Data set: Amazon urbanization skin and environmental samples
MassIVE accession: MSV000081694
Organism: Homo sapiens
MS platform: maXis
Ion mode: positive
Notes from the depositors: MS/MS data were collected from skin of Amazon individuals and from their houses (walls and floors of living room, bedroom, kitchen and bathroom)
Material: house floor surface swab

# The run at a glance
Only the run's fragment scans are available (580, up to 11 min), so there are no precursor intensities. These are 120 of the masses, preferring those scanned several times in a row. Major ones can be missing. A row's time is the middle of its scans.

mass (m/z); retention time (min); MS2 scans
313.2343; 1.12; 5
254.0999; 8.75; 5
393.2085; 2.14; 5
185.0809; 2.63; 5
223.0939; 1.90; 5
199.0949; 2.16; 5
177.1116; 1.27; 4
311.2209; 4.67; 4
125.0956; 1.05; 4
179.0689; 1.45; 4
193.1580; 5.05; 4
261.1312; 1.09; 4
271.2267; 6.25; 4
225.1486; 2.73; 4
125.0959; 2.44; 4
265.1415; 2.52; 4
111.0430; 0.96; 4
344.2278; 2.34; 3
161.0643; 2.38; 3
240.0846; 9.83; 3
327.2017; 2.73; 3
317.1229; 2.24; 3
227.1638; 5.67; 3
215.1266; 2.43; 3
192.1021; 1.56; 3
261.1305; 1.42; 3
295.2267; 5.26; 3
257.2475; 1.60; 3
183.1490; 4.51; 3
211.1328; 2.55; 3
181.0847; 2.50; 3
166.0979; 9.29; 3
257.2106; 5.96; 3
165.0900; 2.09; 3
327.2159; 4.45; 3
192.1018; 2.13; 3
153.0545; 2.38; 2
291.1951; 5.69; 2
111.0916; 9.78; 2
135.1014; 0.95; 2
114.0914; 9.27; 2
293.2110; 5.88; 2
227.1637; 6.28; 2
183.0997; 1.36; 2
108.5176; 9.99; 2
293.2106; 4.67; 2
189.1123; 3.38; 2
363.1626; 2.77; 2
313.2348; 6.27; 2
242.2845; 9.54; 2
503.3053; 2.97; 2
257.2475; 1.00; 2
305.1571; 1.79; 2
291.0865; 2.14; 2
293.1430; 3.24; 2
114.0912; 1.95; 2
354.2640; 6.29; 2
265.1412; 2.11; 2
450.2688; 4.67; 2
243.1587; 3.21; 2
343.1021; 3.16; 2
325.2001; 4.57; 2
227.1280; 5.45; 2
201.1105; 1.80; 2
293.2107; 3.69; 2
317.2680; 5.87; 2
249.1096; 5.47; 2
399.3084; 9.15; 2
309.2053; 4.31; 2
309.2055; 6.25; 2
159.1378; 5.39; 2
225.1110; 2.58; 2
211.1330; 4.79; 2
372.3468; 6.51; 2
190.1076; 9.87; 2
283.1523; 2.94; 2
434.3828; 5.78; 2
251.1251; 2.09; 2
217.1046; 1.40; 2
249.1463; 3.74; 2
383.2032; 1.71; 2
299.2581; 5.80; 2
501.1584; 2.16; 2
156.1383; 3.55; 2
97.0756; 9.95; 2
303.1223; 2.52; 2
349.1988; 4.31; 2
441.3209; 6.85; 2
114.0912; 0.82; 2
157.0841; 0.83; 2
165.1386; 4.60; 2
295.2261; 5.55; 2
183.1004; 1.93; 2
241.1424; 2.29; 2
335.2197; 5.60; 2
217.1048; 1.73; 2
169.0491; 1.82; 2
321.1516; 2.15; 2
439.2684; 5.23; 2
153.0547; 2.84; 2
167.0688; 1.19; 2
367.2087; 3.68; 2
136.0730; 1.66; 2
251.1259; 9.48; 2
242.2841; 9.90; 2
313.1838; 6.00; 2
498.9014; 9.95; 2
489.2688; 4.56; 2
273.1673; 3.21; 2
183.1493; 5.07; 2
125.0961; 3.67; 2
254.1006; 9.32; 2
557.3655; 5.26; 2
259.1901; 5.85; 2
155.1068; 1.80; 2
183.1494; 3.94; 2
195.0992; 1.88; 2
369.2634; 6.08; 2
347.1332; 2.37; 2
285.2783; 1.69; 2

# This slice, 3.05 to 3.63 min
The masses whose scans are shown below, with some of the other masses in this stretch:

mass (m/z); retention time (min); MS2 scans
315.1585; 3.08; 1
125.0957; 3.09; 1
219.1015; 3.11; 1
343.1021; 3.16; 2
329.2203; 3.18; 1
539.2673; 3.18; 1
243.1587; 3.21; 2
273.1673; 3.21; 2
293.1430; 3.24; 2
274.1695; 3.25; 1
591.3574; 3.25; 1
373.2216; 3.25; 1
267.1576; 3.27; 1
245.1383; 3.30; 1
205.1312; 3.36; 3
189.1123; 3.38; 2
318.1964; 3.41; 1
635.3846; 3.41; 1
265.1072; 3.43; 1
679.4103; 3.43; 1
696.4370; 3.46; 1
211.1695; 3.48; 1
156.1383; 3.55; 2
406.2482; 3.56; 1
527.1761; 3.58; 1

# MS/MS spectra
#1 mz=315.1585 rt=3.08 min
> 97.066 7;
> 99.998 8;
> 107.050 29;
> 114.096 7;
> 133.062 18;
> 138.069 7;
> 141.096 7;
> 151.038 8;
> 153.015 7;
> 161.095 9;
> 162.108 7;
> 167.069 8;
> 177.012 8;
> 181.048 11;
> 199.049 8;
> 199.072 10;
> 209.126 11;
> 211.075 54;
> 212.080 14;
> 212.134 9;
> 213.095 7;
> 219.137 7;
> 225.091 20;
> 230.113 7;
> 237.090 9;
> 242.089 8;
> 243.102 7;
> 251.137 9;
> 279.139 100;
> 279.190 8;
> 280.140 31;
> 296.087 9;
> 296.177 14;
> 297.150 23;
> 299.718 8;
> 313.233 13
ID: Likely formula C19H22O4 ([M+H]+, ion C19H23O4+).
Peaks:
  297.150: C19H21O3+ loss of H2O
  279.139: C19H19O2+ loss of 2 H2O
  243.102: C15H15O3+ loss of C4H8O
  237.090: C16H13O2+
  225.091: C15H13O2+ loss of C4H10O2
  219.137: C14H19O2+ loss of C5H4O2
  211.075: C14H11O2+
  167.069: C9H11O3+
  161.095: C11H13O+
  151.038: C8H7O3+
  107.050: C7H7O+
  97.066: C6H9O+

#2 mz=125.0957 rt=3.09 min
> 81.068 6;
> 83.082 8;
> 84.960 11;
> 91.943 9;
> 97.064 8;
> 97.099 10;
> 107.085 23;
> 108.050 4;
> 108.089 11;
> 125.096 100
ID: Tentative composition C8H13O+. A better scan would help confirm this.

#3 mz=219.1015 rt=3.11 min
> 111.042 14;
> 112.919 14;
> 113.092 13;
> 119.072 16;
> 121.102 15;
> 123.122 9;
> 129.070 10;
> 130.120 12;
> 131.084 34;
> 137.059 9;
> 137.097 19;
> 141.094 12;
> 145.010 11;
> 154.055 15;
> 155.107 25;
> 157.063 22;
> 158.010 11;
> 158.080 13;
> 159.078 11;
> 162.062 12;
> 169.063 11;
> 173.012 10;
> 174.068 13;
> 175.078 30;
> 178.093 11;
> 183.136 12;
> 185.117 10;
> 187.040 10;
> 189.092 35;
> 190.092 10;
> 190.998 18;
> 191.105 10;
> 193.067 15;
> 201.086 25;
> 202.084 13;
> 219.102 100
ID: Composition C13H15O3+; not identified further. Much of the strong signal is not assigned to this ion.

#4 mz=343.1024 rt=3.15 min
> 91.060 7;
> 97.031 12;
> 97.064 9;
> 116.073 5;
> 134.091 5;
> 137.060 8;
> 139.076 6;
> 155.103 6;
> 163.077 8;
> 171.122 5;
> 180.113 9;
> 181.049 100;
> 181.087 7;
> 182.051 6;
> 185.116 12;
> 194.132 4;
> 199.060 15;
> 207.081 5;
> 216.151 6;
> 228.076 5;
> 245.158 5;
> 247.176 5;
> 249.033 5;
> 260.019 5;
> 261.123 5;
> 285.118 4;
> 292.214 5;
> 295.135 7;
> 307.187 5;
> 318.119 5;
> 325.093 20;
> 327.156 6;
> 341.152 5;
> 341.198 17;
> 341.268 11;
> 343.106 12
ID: Tentative composition C15H19O9+.
Peaks:
  343.106: C15H19O9+ (precursor)
  325.093: C15H17O8+ loss of H2O
  199.060: C9H11O5+
  181.087: C10H13O3+
  181.049: C9H9O4+
  139.076: C8H11O2+
  137.060: C8H9O2+
  97.064: C6H9O+

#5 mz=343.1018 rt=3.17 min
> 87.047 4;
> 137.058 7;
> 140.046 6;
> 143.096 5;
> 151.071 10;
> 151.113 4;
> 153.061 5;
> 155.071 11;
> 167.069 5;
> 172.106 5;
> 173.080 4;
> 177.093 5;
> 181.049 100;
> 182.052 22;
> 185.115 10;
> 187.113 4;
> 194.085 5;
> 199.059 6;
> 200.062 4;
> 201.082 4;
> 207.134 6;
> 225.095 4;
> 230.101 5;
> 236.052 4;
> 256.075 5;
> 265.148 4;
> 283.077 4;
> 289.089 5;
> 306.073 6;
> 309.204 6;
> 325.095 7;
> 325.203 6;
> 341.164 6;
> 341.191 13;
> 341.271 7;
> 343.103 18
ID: Tentative composition C15H19O9+. A better scan would help confirm this.
Peaks:
  343.103: C15H19O9+ (precursor)
  199.059: C9H11O5+
  181.049: C9H9O4+
  173.080: C8H13O4+
  167.069: C9H11O3+
  151.113: C10H15O+

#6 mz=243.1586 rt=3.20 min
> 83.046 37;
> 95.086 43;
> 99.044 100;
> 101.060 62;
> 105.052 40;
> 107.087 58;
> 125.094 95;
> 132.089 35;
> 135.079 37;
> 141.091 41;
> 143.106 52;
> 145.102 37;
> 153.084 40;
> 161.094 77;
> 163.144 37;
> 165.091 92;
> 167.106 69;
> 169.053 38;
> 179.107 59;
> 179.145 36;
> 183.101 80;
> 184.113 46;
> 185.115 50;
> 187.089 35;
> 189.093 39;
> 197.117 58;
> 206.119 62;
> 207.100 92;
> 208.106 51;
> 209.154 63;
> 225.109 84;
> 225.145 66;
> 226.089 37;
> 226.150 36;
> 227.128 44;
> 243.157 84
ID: Tentative composition C13H23O4+.

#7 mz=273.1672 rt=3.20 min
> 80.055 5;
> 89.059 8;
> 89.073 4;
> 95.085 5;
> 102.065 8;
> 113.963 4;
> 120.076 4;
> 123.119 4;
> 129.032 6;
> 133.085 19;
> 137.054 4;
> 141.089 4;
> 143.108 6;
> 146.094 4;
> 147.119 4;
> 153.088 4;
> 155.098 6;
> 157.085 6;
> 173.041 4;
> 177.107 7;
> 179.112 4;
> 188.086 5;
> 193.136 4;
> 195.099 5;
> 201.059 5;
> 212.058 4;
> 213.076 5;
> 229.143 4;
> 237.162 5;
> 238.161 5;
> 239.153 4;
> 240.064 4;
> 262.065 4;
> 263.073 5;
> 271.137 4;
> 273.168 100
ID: By mass alone: 95.085 C7H11+, 89.059 C4H9O2+. Often a marker: 89.059 (polyethylene glycol unit); isomers are possible.

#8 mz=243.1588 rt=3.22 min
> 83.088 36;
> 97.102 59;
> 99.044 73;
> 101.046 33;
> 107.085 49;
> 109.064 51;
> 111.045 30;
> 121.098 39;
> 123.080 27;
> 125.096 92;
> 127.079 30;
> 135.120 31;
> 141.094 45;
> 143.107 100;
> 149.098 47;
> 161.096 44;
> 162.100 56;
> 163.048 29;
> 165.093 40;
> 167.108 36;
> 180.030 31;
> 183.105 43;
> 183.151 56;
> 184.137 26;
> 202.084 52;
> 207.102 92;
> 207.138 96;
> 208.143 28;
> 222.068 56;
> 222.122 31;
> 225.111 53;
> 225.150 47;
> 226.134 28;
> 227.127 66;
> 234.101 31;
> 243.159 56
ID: Tentative composition C13H23O4+. Much of the strong signal is not assigned to this ion.

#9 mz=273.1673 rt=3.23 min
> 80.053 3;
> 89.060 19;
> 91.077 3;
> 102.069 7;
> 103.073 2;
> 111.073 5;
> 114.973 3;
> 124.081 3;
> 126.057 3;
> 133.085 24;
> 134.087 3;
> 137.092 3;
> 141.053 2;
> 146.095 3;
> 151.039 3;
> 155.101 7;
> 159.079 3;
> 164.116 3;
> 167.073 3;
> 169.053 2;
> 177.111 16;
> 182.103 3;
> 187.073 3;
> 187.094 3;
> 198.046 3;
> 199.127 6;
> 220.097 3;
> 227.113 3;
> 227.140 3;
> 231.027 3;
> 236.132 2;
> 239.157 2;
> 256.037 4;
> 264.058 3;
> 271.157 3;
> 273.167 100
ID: Precursor loses C3H9NO2 to 182.103. By mass alone: 89.060 C4H9O2+. Often a marker: 89.060 (polyethylene glycol unit); isomers are possible.

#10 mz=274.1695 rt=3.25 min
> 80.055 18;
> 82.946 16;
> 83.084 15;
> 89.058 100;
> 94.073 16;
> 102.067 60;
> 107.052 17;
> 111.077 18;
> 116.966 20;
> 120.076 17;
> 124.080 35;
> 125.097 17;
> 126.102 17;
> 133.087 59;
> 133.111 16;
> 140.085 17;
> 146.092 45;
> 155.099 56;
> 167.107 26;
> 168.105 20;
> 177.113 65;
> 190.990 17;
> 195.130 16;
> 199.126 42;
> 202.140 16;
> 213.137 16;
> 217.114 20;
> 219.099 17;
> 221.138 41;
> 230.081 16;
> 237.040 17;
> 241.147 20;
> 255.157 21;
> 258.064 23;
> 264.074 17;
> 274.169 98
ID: By mass alone: 125.097 C8H13O+.

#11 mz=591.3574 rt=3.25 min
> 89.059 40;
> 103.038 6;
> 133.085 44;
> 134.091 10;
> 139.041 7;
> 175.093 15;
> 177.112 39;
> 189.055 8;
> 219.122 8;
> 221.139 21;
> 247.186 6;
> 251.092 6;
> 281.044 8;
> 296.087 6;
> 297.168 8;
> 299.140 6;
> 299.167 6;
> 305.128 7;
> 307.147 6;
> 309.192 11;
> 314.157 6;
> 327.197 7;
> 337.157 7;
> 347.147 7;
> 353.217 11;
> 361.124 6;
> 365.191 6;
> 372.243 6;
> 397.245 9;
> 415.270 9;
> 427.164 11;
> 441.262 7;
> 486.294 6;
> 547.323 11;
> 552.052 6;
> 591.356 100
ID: [M+H]+ of C26H54O14, probably HO-PEG13-OH, OCCOCCOCCOCCOCCOCCOCCOCCOCCOCCOCCOCCOCCO. Likely class: Organooxygen compounds.
Candidates for C26H54O14 [M+H]+, with the chance of each:
  0.85 HO-PEG13-OH, OCCOCCOCCOCCOCCOCCOCCOCCOCCOCCOCCOCCOCCO
  0.15 none of these
Peaks:
  591.356: C26H55O14+ (precursor)
  397.245: C18H37O9+
  353.217: C16H33O8+
  309.192: C14H29O7+
  297.168: C16H25O5+
  296.087: C14H16O7+•
  251.092: C13H15O5+
  221.139: C10H21O5+
  219.122: C10H19O5+
  189.055: C11H9O3+
  177.112: C8H17O4+
  133.085: C6H13O3+
  103.038: C4H7O3+
  89.059: C4H9O2+

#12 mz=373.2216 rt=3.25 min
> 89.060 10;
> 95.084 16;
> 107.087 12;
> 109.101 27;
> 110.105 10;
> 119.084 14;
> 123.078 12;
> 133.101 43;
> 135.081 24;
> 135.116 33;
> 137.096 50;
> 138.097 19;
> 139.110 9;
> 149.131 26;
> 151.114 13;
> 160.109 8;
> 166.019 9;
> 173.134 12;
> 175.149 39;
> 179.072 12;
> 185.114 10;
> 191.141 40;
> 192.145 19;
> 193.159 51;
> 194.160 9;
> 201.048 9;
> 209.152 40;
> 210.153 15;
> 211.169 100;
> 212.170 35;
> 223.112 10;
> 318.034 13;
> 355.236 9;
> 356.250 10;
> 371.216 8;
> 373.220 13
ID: Likely formula C19H32O7 ([M+H]+, ion C19H33O7+).
Peaks:
  211.169: C13H23O2+
  209.152: C13H21O2+
  193.159: C13H21O+
  149.131: C11H17+
  137.096: C9H13O+
  135.116: C10H15+
  135.081: C9H11O+
  133.101: C10H13+
  109.101: C8H13+
  95.084: C7H11+
  89.060: C4H9O2+

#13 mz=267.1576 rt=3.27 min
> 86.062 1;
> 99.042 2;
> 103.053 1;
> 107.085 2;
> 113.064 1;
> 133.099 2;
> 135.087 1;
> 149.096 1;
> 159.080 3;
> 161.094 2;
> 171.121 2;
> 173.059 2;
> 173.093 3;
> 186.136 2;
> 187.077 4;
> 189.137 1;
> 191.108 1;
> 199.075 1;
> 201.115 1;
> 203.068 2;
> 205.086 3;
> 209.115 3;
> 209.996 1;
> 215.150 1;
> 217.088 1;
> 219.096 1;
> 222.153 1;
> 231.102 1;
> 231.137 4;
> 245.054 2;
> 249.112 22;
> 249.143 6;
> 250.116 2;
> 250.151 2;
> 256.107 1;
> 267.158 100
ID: Tentative composition C15H23O4+. This spectrum alone may not be enough to confirm it.

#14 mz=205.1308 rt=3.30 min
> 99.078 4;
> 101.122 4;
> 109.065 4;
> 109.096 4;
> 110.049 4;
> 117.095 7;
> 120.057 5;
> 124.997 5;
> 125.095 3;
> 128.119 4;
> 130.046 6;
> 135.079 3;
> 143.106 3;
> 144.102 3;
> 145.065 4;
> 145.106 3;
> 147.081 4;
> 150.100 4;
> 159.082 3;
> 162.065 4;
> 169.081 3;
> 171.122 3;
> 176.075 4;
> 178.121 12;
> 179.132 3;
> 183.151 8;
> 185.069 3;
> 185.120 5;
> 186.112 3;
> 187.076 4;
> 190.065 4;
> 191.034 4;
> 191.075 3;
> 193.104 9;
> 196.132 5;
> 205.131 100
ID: Tentative composition C10H18N2NaO+. Another ion of the same compound would help confirm this.

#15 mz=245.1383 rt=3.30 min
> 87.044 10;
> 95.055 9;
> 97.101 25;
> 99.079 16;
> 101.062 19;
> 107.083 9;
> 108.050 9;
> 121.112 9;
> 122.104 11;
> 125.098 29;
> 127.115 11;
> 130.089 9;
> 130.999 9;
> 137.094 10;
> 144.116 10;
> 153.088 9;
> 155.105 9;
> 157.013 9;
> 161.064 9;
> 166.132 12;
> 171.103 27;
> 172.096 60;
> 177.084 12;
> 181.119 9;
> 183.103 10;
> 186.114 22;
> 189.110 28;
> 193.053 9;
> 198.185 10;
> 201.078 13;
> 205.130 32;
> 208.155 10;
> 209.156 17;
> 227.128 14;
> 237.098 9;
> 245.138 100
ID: Composition C12H21O5+; not identified further. A better scan would help confirm this. Much of the strong signal is not assigned to this ion.

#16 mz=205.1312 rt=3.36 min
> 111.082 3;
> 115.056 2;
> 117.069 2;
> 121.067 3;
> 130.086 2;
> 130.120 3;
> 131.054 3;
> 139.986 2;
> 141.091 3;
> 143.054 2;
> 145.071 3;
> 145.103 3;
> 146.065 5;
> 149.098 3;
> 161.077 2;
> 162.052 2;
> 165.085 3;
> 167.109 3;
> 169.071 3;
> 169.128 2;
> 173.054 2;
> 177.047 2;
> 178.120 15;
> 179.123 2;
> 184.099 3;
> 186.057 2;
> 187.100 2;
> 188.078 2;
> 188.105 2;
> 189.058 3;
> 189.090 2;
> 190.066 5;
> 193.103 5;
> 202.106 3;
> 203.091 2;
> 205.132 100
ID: Tentative composition C10H18N2NaO+. Another ion of the same compound would help confirm this.

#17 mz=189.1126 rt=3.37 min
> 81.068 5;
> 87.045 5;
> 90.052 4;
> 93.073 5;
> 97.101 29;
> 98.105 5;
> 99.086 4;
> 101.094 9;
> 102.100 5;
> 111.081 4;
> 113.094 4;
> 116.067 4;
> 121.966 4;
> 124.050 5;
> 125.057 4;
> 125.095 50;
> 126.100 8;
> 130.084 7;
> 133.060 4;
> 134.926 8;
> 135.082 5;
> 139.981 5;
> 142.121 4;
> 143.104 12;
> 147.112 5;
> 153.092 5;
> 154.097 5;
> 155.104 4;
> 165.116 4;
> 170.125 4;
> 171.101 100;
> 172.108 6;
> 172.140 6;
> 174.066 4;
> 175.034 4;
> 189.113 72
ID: [M+H]+ of C9H16O4; best candidate, uncertain: Azelaic acid, O=C(O)CCCCCCCC(=O)O. Likely class: Fatty Acyls.
Candidates for C9H16O4 [M+H]+, with the chance of each:
  0.65 Azelaic acid, O=C(O)CCCCCCCC(=O)O
  0.35 none of these
Peaks:
  189.113: C9H17O4+ (precursor)
  171.101: C9H15O3+ loss of H2O
  153.092: C9H13O2+ loss of 2 H2O
  125.095: C8H13O+ loss of CH2O2 + H2O
  97.101: C7H13+ loss of C2H4O4
  87.045: C4H7O2+

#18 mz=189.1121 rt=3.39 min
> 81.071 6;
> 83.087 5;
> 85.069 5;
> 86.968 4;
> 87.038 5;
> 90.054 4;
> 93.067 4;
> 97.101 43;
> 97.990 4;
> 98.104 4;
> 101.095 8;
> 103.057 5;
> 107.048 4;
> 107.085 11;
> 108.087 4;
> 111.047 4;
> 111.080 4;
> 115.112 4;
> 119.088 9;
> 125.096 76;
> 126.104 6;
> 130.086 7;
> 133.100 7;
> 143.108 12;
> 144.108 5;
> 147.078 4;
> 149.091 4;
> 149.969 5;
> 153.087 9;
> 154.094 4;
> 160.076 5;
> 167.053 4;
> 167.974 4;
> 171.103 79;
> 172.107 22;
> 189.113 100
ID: [M+H]+ of C9H16O4; best candidate, uncertain: Azelaic acid, O=C(O)CCCCCCCC(=O)O. Likely class: Fatty Acyls.
Candidates for C9H16O4 [M+H]+, with the chance of each:
  0.65 Azelaic acid, O=C(O)CCCCCCCC(=O)O
  0.35 none of these
Peaks:
  189.113: C9H17O4+ (precursor)
  171.103: C9H15O3+ loss of H2O
  143.108: C8H15O2+ loss of CH2O2
  125.096: C8H13O+ loss of CH2O2 + H2O
  115.112: C7H15O+ loss of C2H2O3
  111.080: C7H11O+ loss of C2H6O3
  107.085: C8H11+
  107.048: C7H7O+
  97.101: C7H13+ loss of C2H4O4

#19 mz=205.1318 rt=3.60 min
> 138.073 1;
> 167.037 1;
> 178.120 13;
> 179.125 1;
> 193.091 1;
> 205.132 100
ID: Likely formula C10H18N2O ([M+Na]+, ion C10H18N2NaO+). Another ion of the same compound would help confirm this.
Peaks:
  205.132: C10H18N2NaO+ (precursor)
  178.120: C9H17NNaO+ loss of HCN

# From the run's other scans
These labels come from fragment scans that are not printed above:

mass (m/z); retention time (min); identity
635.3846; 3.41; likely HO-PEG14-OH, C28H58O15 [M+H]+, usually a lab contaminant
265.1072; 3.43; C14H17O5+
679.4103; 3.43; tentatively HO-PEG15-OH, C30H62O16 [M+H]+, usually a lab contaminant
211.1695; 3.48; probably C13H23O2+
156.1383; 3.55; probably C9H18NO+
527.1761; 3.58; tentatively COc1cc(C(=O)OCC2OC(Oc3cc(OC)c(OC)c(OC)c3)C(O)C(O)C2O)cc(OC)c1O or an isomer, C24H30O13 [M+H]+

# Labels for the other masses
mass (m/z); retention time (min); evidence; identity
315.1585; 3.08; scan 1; probably C19H22O4 [M+H]+
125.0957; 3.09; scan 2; tentatively C8H13O+
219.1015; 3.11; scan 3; probably C13H15O3+ (the spectrum may be mixed)
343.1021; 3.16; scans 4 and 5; tentatively C15H19O9+
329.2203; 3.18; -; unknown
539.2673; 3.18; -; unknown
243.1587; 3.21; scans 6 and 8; tentatively C13H23O4+
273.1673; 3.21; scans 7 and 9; unknown
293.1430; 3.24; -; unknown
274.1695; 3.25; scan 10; unknown
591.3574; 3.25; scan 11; likely HO-PEG13-OH, C26H54O14 [M+H]+, usually a lab contaminant
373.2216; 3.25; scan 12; probably C19H32O7 [M+H]+
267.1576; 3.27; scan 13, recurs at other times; tentatively C15H23O4+ (perhaps background, or a peak's tail)
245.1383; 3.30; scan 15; probably C12H21O5+ (the spectrum may be mixed)
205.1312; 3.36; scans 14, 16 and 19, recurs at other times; probably C10H18N2O [M+Na]+ (perhaps background, or a peak's tail)
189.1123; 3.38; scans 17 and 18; tentatively Azelaic acid, C9H16O4 [M+H]+
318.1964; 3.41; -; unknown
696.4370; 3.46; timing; probably [M+NH4]+ of the molecule that gives 679.4103 (tentatively HO-PEG15-OH), usually a lab contaminant
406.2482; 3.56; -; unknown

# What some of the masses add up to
- At 3.43 min, 2 masses probably come from one molecule, tentatively HO-PEG15-OH (C30H62O16), usually a lab contaminant: 679.4103 [M+H]+ and 696.4370 [M+NH4]+.